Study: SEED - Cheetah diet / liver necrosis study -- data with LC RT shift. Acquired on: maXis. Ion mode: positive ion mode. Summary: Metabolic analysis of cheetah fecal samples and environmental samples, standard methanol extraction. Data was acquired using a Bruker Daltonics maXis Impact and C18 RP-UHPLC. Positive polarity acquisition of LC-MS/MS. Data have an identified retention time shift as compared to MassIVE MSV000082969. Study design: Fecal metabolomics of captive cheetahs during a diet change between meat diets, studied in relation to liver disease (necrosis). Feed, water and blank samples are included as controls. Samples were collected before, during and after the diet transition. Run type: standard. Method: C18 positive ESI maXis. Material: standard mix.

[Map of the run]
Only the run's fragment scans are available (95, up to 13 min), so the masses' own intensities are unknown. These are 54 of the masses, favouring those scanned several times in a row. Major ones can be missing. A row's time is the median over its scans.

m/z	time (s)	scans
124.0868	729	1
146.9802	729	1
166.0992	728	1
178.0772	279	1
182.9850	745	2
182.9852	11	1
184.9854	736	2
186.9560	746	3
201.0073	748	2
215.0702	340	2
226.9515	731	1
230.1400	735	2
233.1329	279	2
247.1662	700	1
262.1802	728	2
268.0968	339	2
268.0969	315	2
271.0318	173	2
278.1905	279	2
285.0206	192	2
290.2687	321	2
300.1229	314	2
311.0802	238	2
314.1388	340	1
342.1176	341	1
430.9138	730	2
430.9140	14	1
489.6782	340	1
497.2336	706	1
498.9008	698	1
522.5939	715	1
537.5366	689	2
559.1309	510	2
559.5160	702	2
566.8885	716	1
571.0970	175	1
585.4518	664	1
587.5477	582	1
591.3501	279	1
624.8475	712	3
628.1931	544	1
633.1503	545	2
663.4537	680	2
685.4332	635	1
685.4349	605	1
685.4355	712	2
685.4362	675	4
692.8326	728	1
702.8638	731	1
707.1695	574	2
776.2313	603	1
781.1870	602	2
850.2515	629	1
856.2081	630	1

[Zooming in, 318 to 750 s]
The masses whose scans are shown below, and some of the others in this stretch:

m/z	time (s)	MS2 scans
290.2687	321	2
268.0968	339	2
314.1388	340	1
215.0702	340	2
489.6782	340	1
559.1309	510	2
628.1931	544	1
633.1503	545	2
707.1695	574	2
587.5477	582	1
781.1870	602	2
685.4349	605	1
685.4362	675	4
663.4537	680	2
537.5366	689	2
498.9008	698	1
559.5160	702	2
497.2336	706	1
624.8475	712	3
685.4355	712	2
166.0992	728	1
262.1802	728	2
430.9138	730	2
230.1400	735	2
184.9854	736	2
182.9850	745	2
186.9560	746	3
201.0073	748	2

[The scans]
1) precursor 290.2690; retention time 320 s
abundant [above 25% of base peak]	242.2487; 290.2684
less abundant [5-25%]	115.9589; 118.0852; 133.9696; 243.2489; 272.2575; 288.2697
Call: Best ion formula, uncertain: C16H36NO3+. Another ion of the same compound would help confirm this. (p = 0.64).
Fragment ions: m/z 242.2487 C15H32NO+ (CH4O2 lost); m/z 272.2575 C16H34NO2+ (H2O lost); m/z 290.2684 C16H36NO3+ (precursor)

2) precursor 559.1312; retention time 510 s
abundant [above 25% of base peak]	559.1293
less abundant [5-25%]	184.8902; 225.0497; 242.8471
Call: Best ion formula, uncertain: C25H27N4O7S2+. A better scan would help confirm this.

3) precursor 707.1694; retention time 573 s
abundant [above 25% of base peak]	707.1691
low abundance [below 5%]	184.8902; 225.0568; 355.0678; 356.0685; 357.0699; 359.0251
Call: Reads as siloxane background ion. A better scan would help confirm this. (p = 0.93)

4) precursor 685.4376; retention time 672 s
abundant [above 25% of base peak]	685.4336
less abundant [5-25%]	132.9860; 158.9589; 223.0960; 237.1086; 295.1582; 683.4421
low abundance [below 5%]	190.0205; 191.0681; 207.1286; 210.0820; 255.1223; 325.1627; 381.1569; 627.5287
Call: Best ion formula, uncertain: C42H63NaO4P+. Another ion of the same compound would help confirm this.

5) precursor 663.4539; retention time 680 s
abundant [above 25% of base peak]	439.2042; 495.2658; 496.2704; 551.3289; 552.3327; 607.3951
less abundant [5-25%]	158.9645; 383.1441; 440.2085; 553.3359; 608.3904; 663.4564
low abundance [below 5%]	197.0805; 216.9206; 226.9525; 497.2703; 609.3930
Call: [M+H]+, C42H63O4P, CC(C)(C)c1ccc(OP(=O)(Oc2ccc(C(C)(C)C)cc2C(C)(C)C)Oc2ccc(C(C)(C)C)cc2C(C)(C)C)c(C(C)(C)C)c1, Tris(2,4-di-tert-butylphenyl)phosphate [level 2].
Fragment ions: m/z 439.2042 C26H32O4P+; m/z 495.2658 C30H40O4P+ (C12H24 lost); m/z 551.3289 C34H48O4P+ (C8H16 lost); m/z 663.4564 C42H64O4P+ (precursor)

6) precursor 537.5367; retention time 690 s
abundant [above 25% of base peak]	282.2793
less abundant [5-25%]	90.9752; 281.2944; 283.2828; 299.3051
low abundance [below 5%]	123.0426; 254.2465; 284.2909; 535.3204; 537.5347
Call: Ion C34H69N2O2+, likely [M+H]+ of C34H68N2O2; structure open. A better scan would help confirm this. (p = 0.72).
Fragment ions: m/z 281.2944 C18H37N2+; m/z 282.2793 C18H36NO+; m/z 299.3051 C18H39N2O+; m/z 537.5347 C34H69N2O2+ (precursor)
Structure candidates for C34H68N2O2 [M+H]+, most likely first: N-[2-(hexadecanoylamino)ethyl]hexadecanamide, CCCCCCCCCCCCCCCC(=O)NCCNC(=O)CCCCCCCCCCCCCCC, p=0.32; 2-hexyl-N-[2-(2-hexyldecanoylamino)ethyl]decanamide, CCCCCCCCC(CCCCCC)C(=O)NCCNC(=O)C(CCCCCC)CCCCCCCC, p=0.05; other, p=0.63

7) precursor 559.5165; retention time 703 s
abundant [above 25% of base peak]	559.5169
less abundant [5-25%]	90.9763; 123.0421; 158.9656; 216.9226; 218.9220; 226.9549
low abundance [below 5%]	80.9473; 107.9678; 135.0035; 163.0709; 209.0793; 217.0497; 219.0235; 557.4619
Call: Reads as inorganic or metal-containing ion. (p = 0.80)

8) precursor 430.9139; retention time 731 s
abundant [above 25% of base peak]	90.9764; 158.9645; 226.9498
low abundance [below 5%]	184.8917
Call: Reads as salt cluster ion. (p = 0.84)

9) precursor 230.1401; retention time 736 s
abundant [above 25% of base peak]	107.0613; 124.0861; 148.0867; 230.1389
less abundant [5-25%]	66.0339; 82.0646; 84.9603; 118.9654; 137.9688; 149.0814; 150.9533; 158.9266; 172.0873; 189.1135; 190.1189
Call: Best ion formula, uncertain: C12H16N5+. A better scan would help confirm this. (p = 0.88).
Fragment ions: m/z 66.0339 C4H4N+ (C8H12N4 lost); m/z 82.0646 C5H8N+ (C7H8N4 lost); m/z 107.0613 C6H7N2+ (C6H9N3 lost); m/z 124.0861 C6H10N3+ (C6H6N2 lost); m/z 148.0867 C8H10N3+ (C4H6N2 lost); m/z 149.0814 C7H9N4+ (C5H7N lost); m/z 172.0873 C10H10N3+ (C2H6N2 lost); m/z 189.1135 C10H13N4+ (C2H3N lost); m/z 230.1389 C12H16N5+ (precursor)

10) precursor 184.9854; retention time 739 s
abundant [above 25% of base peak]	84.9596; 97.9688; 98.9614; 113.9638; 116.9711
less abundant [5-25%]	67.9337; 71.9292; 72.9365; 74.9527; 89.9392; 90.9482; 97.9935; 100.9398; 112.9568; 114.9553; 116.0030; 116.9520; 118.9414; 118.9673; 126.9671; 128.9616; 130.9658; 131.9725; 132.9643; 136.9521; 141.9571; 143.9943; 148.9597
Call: Reads as inorganic or metal-containing ion. (p = 0.80)

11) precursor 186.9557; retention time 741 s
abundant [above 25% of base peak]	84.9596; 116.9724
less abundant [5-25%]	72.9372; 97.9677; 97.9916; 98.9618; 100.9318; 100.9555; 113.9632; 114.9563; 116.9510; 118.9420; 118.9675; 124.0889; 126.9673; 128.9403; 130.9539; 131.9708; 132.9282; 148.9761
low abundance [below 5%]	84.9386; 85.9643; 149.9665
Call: Reads as inorganic or metal-containing ion. (p = 0.80)

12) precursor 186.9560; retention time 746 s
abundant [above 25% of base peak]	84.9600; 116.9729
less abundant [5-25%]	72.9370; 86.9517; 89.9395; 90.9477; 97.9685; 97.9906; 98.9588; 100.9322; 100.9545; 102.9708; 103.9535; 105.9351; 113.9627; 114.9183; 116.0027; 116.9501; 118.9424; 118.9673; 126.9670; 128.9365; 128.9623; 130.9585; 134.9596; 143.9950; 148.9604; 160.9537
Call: Reads as inorganic or metal-containing ion. (p = 0.80)

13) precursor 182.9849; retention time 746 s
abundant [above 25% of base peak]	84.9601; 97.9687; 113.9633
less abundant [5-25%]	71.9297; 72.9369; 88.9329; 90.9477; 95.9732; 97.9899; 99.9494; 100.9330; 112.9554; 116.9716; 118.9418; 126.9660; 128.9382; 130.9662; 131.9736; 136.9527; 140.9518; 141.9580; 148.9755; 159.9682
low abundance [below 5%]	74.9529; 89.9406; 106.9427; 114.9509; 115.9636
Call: Reads as inorganic or metal-containing ion. (p = 0.80)

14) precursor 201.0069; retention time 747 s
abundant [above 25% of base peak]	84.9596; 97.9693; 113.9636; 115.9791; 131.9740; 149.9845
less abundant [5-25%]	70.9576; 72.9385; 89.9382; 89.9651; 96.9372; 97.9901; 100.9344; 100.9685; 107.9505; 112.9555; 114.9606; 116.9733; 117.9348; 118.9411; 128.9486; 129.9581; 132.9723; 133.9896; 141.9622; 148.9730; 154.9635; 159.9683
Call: Reads as inorganic or metal-containing ion. (p = 0.80)

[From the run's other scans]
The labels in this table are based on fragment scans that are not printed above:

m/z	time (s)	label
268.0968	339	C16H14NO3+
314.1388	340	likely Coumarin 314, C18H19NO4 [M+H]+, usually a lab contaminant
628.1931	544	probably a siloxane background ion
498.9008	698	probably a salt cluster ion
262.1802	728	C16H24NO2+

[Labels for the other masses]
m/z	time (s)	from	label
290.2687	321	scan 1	tentatively C16H36NO3+
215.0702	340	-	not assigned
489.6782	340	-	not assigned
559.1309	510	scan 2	tentatively C25H27N4O7S2+
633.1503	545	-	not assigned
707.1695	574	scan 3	probably a siloxane background ion
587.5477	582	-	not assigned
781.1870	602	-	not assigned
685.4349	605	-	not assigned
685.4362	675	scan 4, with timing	probably [M+Na]+ of the molecule that gives 663.4537 (putatively Tris(2,4-di-tert-butylphenyl)phosphate), usually a lab contaminant
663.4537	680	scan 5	putatively Tris(2,4-di-tert-butylphenyl)phosphate, C42H63O4P [M+H]+, usually a lab contaminant
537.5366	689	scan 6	probably C34H68N2O2 [M+H]+
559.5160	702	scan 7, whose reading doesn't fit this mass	not assigned
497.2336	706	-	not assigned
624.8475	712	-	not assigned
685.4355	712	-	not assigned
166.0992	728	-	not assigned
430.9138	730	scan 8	probably a salt cluster ion
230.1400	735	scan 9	tentatively C12H16N5+
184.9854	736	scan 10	probably an inorganic or metal-containing ion
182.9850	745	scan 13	probably an inorganic or metal-containing ion
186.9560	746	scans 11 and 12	probably an inorganic or metal-containing ion
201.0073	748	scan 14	probably an inorganic or metal-containing ion

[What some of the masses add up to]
- At 680 s, 2 masses probably come from one molecule, putatively Tris(2,4-di-tert-butylphenyl)phosphate (C42H63O4P), usually a lab contaminant: 663.4537 [M+H]+ and 685.4362 [M+Na]+.